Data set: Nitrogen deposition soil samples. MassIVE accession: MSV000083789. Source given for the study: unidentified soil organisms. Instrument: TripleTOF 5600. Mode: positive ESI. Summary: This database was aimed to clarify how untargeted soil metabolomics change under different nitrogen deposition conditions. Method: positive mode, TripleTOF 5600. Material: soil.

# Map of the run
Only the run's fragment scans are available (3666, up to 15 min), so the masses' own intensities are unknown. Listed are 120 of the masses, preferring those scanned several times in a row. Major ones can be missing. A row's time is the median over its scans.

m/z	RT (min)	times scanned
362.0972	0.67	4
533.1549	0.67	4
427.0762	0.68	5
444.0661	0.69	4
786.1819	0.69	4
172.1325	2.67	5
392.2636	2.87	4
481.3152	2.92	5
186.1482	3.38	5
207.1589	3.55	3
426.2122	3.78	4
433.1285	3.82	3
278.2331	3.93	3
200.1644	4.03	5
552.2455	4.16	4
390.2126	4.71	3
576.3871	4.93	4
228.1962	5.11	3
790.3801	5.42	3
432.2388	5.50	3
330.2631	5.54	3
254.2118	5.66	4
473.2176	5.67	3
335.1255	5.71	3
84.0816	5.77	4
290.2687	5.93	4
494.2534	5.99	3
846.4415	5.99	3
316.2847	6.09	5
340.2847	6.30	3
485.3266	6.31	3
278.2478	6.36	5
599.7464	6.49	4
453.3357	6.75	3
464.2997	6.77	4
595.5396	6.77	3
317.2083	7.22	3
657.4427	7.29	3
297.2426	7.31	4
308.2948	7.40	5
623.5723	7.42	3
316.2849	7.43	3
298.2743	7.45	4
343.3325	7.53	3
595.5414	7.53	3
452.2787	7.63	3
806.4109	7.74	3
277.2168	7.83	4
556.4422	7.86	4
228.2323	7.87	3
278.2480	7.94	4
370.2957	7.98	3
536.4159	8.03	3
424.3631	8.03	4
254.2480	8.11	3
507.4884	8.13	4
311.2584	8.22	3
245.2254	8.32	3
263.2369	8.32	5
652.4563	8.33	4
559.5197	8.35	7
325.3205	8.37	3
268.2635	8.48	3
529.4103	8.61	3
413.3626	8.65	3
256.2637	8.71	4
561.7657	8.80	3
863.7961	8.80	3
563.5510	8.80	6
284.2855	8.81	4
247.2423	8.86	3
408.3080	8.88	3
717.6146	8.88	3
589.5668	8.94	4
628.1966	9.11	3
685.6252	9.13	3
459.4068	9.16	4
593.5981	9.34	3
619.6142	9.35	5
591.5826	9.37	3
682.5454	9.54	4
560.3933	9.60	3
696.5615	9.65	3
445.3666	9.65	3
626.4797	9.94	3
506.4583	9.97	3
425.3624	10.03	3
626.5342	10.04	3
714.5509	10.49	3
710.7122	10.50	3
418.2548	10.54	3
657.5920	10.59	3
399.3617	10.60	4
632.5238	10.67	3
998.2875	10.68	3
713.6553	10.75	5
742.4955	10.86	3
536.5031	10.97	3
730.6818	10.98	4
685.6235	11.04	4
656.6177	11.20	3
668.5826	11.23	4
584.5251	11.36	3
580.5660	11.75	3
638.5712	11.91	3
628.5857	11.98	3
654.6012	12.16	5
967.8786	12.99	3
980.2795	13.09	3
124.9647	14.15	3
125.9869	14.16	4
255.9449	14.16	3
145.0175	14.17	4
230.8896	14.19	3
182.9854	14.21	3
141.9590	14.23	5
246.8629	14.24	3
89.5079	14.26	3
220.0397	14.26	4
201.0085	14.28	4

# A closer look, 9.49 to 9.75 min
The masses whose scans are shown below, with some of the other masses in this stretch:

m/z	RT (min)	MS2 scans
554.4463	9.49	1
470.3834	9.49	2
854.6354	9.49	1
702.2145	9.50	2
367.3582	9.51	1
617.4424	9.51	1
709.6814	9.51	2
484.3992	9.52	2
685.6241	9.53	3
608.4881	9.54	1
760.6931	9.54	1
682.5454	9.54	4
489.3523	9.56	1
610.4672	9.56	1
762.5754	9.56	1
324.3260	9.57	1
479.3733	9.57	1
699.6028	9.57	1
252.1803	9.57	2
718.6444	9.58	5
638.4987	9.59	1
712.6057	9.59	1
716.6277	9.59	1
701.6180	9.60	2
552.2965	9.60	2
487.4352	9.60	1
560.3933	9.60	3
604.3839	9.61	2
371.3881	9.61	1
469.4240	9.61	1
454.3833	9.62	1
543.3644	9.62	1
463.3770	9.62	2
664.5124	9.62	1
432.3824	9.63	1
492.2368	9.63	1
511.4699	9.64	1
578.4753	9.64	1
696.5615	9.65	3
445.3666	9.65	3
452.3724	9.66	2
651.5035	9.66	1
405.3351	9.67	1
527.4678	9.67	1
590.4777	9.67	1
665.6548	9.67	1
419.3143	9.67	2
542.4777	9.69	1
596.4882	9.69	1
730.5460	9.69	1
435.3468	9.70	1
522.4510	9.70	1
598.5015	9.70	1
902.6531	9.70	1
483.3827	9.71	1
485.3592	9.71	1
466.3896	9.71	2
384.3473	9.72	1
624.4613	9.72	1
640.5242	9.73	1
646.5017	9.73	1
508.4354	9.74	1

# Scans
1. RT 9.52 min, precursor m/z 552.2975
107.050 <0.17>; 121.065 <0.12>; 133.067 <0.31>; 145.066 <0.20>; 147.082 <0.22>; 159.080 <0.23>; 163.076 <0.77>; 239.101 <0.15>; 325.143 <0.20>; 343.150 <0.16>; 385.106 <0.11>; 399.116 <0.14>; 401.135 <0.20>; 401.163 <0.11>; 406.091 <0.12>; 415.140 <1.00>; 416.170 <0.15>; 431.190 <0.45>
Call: Ion formula probably C32H42NO7+. This scan alone may not settle the call.

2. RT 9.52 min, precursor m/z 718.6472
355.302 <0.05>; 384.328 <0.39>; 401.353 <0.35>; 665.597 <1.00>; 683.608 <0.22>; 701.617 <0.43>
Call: Ion C44H84N3O4+, likely [M+NH4]+ of C44H80N2O4; structure open. (p = 0.72).
Assigned peaks:
355.302 = C25H39O+
384.328 = C26H42NO+
401.353 = C26H45N2O+
665.597 = C44H77N2O2+ loss of 2 H2O + NH3
683.608 = C44H79N2O3+ loss of H2O + NH3
701.617 = C44H81N2O4+ loss of NH3

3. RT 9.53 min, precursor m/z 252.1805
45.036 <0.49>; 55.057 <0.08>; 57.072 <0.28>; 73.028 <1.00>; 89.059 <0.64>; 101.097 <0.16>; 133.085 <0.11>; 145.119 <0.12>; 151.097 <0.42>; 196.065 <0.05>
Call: [M+NH4]+ of C11H22O5; best candidate, uncertain: 2-[2-(2-butoxyethoxy)ethoxy]ethyl formate, CCCCOCCOCCOCCOC=O. (p = 0.60). Likely class: Carboxylic acids and derivatives.
Structure candidates for C11H22O5 [M+NH4]+, most likely first:
2-[2-(2-butoxyethoxy)ethoxy]ethyl formate, CCCCOCCOCCOCCOC=O: 60%
something else: 40%
Assigned peaks:
73.028 = C3H5O2+
89.059 = C4H9O2+
101.097 = C6H13O+
151.097 = C6H15O4+

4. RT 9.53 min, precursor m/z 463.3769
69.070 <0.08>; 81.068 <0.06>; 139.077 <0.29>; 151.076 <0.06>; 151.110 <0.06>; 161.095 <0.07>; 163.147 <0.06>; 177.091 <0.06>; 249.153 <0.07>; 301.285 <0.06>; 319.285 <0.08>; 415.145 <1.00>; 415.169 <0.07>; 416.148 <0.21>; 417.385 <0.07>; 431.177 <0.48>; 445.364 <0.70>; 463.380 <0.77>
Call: Ion formula probably C29H51O4+. This scan alone may not settle the call.

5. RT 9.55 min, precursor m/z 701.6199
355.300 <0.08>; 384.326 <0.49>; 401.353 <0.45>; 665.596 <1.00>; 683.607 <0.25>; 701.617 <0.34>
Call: [M+H]+ of C44H80N2O4; a weak lead is CCCCCCC(O)CCCCCCCCCCC(=O)NCc1cccc(CNC(=O)CCCCCCCCCCC(O)CCCCCC)c1 or something close to it. (p = 0.55). Likely class: Fatty Acyls.
Assigned peaks:
355.300 = C25H39O+
384.326 = C26H42NO+
401.353 = C26H45N2O+
665.596 = C44H77N2O2+ loss of 2 H2O
683.607 = C44H79N2O3+ loss of H2O
701.617 = C44H81N2O4+ (precursor)

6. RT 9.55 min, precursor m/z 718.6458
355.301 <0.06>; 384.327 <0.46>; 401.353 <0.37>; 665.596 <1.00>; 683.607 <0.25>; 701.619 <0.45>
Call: Ion C44H84N3O4+, likely [M+NH4]+ of C44H80N2O4; structure open. (p = 0.72).
Assigned peaks:
355.301 = C25H39O+
384.327 = C26H42NO+
401.353 = C26H45N2O+
665.596 = C44H77N2O2+ loss of 2 H2O + NH3
683.607 = C44H79N2O3+ loss of H2O + NH3
701.619 = C44H81N2O4+ loss of NH3

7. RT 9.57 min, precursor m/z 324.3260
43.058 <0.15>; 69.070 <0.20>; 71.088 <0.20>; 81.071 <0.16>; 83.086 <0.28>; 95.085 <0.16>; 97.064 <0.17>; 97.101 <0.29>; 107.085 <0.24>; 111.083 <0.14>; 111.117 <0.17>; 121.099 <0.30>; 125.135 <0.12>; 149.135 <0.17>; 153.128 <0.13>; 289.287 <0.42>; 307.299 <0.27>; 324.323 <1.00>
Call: Precursor loses NH3 to 307.299. By mass alone: 111.117 C8H15+, 107.085 C8H11+, 97.101 C7H13+, 83.086 C6H11+, 69.070 C5H9+.

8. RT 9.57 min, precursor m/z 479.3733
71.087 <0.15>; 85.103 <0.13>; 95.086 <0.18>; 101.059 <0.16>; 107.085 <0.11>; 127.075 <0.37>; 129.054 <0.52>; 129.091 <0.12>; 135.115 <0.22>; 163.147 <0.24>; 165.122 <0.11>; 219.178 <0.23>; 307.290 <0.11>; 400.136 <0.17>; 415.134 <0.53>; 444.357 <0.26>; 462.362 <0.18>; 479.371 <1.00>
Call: Ion formula probably C29H51O5+.

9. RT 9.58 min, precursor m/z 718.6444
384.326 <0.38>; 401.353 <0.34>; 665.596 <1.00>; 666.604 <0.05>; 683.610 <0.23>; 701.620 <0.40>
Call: Ion C44H84N3O4+, likely [M+NH4]+ of C44H80N2O4; structure open. (p = 0.72).
Assigned peaks:
384.326 = C26H42NO+
401.353 = C26H45N2O+
665.596 = C44H77N2O2+ loss of 2 H2O + NH3
683.610 = C44H79N2O3+ loss of H2O + NH3
701.620 = C44H81N2O4+ loss of NH3

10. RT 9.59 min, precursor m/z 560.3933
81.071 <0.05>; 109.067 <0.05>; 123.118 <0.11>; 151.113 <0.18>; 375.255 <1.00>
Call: Level 3: TG 30:6 | C33H50O6 | [M+NH4]+.
Assigned peaks:
123.118 = C9H15+
151.113 = C10H15O+
375.255 = C23H35O4+

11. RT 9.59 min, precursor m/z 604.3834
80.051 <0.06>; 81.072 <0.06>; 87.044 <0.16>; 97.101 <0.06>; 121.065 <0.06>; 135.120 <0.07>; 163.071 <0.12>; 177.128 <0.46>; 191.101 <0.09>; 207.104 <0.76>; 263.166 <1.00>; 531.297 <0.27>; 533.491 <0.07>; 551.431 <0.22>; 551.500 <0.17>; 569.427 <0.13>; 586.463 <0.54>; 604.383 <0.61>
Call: Ion formula probably C34H54NO8+. This scan alone may not settle the call. (p = 0.69).
Assigned peaks:
87.044 = C4H7O2+
97.101 = C7H13+
121.065 = C8H9O+
177.128 = C12H17O+
207.104 = C15H13N+•
263.166 = C16H23O3+
531.297 = C30H43O8+ loss of C4H11N
604.383 = C34H54NO8+ (precursor)

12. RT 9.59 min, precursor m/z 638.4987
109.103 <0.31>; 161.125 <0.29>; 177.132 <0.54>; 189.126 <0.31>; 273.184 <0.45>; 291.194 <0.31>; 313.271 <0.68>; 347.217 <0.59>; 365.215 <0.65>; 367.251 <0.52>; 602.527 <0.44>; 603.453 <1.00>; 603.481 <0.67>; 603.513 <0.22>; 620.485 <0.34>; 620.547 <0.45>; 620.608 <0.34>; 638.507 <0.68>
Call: Precursor loses H2O to 620.485.

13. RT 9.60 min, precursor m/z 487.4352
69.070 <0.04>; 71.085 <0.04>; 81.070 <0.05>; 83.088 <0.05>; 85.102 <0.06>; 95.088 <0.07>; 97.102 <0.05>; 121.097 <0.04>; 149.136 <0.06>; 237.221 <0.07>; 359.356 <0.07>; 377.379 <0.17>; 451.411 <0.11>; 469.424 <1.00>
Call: Probably MG 26:0;O, C29H58O5, as [M+H]+. (p = 0.81).
Assigned peaks:
69.070 = C5H9+
71.085 = C5H11+
81.070 = C6H9+
85.102 = C6H13+
97.102 = C7H13+
237.221 = C16H29O+
377.379 = C26H49O+
451.411 = C29H55O3+ loss of 2 H2O
469.424 = C29H57O4+ loss of H2O

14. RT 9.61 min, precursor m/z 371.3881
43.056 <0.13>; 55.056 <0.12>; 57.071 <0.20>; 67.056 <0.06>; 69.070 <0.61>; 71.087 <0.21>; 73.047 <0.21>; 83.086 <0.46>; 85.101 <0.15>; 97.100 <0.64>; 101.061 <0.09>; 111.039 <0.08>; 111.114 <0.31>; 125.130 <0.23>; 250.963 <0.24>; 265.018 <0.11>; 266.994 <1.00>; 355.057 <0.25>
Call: Ion formula C24H51O2+; adduct and structure open. This scan alone may not settle the call. Much of the strong signal is not assigned to this ion.

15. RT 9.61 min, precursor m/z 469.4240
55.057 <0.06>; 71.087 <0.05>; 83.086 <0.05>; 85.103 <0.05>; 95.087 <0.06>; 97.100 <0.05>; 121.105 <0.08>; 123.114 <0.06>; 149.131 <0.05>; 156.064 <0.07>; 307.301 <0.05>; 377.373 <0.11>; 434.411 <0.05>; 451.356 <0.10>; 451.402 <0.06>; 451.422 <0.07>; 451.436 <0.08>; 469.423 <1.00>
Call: Appears at about the same time as scan 13, and together they fit one molecule, C29H58O5, as [M+H]+ there and [M+H-H2O]+ here. The ion is then C29H57O4+.

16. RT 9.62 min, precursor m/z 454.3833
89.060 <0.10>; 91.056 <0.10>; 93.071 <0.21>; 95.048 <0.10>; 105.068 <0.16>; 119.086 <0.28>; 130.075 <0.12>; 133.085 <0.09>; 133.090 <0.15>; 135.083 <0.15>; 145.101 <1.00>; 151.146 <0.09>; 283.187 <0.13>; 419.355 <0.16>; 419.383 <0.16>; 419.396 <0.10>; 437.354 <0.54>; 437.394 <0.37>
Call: Precursor loses NH3 to 437.354. By mass alone: 145.101 C11H13+, 119.086 C9H11+, 93.071 C7H9+, 89.060 C4H9O2+.

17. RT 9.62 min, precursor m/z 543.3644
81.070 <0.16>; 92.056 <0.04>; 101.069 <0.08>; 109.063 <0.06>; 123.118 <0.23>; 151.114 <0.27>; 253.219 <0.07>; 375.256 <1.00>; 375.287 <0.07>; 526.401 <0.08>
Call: Appears at about the same time as scan 10, and together they fit one molecule, C33H50O6, as [M+NH4]+ there and [M+H]+ here. That would make the ion C33H51O6+.

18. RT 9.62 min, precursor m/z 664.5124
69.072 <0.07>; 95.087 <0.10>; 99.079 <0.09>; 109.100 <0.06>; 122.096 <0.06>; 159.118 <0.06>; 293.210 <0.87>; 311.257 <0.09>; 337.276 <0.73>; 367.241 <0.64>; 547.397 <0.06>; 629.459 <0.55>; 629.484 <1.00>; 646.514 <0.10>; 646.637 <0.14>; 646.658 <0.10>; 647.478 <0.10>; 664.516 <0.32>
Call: Ion formula probably C37H71NNaO7+. Another ion of the same compound would help confirm this.

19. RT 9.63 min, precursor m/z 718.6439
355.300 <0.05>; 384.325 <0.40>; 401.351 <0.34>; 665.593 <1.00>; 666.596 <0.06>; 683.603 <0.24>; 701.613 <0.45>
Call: Ion C44H84N3O4+, likely [M+NH4]+ of C44H80N2O4; structure open.

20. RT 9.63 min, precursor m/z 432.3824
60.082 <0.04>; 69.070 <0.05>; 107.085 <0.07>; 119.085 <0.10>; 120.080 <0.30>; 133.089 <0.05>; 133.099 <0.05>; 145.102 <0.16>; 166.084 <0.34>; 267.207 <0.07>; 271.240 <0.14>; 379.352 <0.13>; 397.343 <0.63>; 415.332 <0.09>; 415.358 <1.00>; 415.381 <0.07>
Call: Ion formula probably C28H50NO2+. (p = 0.88).
Assigned peaks:
60.082 = C3H10N+
69.070 = C5H9+
107.085 = C8H11+
119.085 = C9H11+
120.080 = C8H10N+
145.102 = C11H13+
415.358 = C28H47O2+ loss of NH3

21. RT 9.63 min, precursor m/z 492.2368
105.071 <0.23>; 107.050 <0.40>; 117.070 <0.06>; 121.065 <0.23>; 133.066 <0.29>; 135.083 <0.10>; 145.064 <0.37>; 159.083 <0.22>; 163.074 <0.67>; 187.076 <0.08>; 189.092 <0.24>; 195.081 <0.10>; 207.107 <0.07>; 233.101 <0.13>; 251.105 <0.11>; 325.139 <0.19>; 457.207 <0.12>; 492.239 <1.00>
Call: Ion C29H34NO6+, likely [M+NH4]+ of C29H30O6; structure open. (p = 0.93).
Structure candidates for C29H30O6 [M+NH4]+, most likely first:
c1ccc(OCC2CO2)c(Cc2cccc(Cc3ccccc3OCC3CO3)c2OCC2CO2)c1: 9%
CC(c1ccc(OCC2CO2)cc1)(c1ccc(OCC2CO2)cc1)c1ccc(OCC2CO2)cc1: 6%
c1cc(OCC2CO2)ccc1Cc1ccc(Cc2ccc(OCC3CO3)cc2)c(OCC2CO2)c1: 4%
something else: 81%
Assigned peaks:
105.071 = C8H9+
107.050 = C7H7O+
117.070 = C9H9+
121.065 = C8H9O+
133.066 = C9H9O+
145.064 = C10H9O+
163.074 = C10H11O2+
187.076 = C12H11O2+
189.092 = C12H13O2+
195.081 = C14H11O+
233.101 = C10H17O6+
492.239 = C29H34NO6+ (precursor)

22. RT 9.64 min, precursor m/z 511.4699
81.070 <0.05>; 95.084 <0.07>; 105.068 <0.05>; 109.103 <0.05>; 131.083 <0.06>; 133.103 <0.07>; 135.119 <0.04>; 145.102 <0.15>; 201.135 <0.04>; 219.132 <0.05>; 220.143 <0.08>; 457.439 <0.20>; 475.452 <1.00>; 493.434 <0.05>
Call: Ion formula probably C32H63O4+. (p = 0.53).
Assigned peaks:
81.070 = C6H9+
145.102 = C11H13+
457.439 = C32H57O+ loss of 3 H2O
475.452 = C32H59O2+ loss of 2 H2O

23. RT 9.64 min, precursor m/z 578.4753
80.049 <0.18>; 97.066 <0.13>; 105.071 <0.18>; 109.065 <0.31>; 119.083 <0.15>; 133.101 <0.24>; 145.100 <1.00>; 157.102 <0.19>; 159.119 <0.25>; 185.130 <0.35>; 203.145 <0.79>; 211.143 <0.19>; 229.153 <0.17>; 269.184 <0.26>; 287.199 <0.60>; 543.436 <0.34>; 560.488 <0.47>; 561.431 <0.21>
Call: Precursor loses H2O + NH3 to 543.436. By mass alone: 157.102 C12H13+, 105.071 C8H9+, 97.066 C6H9O+.

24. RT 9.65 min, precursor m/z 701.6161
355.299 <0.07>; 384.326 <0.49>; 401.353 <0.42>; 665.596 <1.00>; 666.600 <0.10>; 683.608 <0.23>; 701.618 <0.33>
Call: [M+H]+ of C44H80N2O4; a weak lead is CCCCCCC(O)CCCCCCCCCCC(=O)NCc1cccc(CNC(=O)CCCCCCCCCCC(O)CCCCCC)c1 or something close to it. (p = 0.55). Likely class: Fatty Acyls.
Assigned peaks:
355.299 = C25H39O+
384.326 = C26H42NO+
401.353 = C26H45N2O+
665.596 = C44H77N2O2+ loss of 2 H2O
683.608 = C44H79N2O3+ loss of H2O
701.618 = C44H81N2O4+ (precursor)

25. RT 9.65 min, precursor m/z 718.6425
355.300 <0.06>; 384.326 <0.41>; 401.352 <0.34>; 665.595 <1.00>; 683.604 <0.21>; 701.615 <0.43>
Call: Ion C44H84N3O4+, likely [M+NH4]+ of C44H80N2O4; structure open. (p = 0.72).
Assigned peaks:
355.300 = C25H39O+
384.326 = C26H42NO+
401.352 = C26H45N2O+
665.595 = C44H77N2O2+ loss of 2 H2O + NH3
683.604 = C44H79N2O3+ loss of H2O + NH3
701.615 = C44H81N2O4+ loss of NH3

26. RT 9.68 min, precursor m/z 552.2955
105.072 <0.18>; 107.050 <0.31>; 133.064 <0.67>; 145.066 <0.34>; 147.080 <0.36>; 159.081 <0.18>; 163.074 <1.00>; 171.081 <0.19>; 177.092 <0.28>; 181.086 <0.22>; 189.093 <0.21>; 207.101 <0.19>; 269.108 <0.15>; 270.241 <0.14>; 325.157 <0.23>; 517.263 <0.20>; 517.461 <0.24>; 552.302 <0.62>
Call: Tentative formulas, best first: C29H46NO7S+, score 0.13.

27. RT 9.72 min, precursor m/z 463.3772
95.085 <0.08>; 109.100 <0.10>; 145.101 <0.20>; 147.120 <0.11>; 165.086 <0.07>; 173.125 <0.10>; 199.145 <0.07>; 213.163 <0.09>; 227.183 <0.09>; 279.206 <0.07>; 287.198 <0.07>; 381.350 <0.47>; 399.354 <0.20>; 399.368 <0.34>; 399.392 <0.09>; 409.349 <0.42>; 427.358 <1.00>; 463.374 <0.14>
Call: Ion C29H51O4+, likely [M+H]+ of C29H50O4; structure open. (p = 0.80).
Structure candidates for C29H50O4 [M+H]+, most likely first:
CC(CCC(=O)C(C)(C)C)C1CCC2C3C(O)CC4(C)CC(O)CCC4(C)C3CC(O)C12C: 9%
CC(CCC(=O)C(C)(C)C)C1CCC2C1(C)C(O)CC1C3(C)CCC(O)CC3CC(O)C12C: 5%
something else: 86%
Assigned peaks:
95.085 = C7H11+
109.100 = C8H13+
145.101 = C11H13+
213.163 = C16H21+
381.350 = C28H45+
409.349 = C29H45O+ loss of 3 H2O
427.358 = C29H47O2+ loss of 2 H2O
463.374 = C29H51O4+ (precursor)

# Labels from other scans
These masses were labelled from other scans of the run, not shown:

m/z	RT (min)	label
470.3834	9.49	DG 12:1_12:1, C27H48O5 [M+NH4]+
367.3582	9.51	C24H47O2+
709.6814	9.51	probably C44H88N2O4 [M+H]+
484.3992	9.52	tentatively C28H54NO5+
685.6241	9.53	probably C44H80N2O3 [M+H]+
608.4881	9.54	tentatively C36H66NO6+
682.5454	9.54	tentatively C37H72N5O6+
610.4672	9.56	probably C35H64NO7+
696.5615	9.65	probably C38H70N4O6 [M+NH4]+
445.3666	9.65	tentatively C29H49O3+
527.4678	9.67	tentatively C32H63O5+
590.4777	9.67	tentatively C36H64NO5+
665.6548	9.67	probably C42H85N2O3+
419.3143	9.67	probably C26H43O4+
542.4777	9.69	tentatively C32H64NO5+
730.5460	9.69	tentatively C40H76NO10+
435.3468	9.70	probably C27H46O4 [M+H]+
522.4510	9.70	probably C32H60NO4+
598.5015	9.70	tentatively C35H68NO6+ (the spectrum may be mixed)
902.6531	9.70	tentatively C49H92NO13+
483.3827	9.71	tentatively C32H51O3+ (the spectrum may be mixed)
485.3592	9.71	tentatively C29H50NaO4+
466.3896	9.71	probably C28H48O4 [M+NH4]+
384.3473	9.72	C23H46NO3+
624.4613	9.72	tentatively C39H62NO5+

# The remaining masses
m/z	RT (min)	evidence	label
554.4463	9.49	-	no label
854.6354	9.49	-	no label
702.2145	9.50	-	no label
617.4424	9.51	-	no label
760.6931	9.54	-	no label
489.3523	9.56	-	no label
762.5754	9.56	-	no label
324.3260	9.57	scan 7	no label
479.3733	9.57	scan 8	tentatively C29H51O5+
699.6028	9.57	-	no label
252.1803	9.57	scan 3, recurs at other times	tentatively 2-[2-(2-butoxyethoxy)ethoxy]ethyl formate, C11H22O5 [M+NH4]+, usually a lab contaminant (perhaps background, or a peak's tail)
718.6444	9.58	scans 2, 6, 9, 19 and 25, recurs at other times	probably C44H80N2O4 [M+NH4]+ (perhaps background, or a peak's tail)
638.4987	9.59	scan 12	no label
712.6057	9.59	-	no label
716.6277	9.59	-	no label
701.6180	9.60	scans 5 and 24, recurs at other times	tentatively CCCCCCC(O)CCCCCCCCCCC(=O)NCc1cccc(CNC(=O)CCCCCCCCCCC(O)CCCCCC)c1 or an isomer, C44H80N2O4 [M+H]+, usually a lab contaminant (perhaps background, or a peak's tail)
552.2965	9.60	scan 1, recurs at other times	tentatively C32H42NO7+ (perhaps background, or a peak's tail)
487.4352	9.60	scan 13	likely MG 26:0;O, C29H58O5 [M+H]+
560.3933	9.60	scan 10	TG 30:6, C33H50O6 [M+NH4]+
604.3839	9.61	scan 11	tentatively C34H54NO8+
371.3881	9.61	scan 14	probably C24H51O2+ (the spectrum may be mixed)
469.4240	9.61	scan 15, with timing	probably [M+H-H2O]+ of the molecule that gives 487.4352 (likely MG 26:0;O)
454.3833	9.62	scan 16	no label
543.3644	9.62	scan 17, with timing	probably [M+H]+ of the molecule that gives 560.3933 (TG 30:6)
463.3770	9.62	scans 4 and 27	probably C29H50O4 [M+H]+
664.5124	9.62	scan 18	tentatively C37H71NNaO7+
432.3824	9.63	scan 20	tentatively C28H50NO2+
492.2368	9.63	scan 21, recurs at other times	probably C29H30O6 [M+NH4]+ (perhaps background, or a peak's tail)
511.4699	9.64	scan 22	tentatively C32H63O4+
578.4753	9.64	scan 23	no label
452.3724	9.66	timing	probably [M+NH4]+ of the molecule that gives 435.3468 (C27H46O4)
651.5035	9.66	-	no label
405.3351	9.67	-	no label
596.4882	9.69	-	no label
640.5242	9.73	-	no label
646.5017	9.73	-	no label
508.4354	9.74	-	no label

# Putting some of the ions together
- At 9.60 min, 2 masses probably come from one molecule, likely MG 26:0;O (C29H58O5): 487.4352 [M+H]+ and 469.4240 [M+H-H2O]+.
- At 9.60 min, 2 masses probably come from one molecule, TG 30:6 (C33H50O6): 560.3933 [M+NH4]+ and 543.3644 [M+H]+.
- At 9.70 min, 2 masses probably come from one molecule, C27H46O4: 435.3468 [M+H]+ and 452.3724 [M+NH4]+.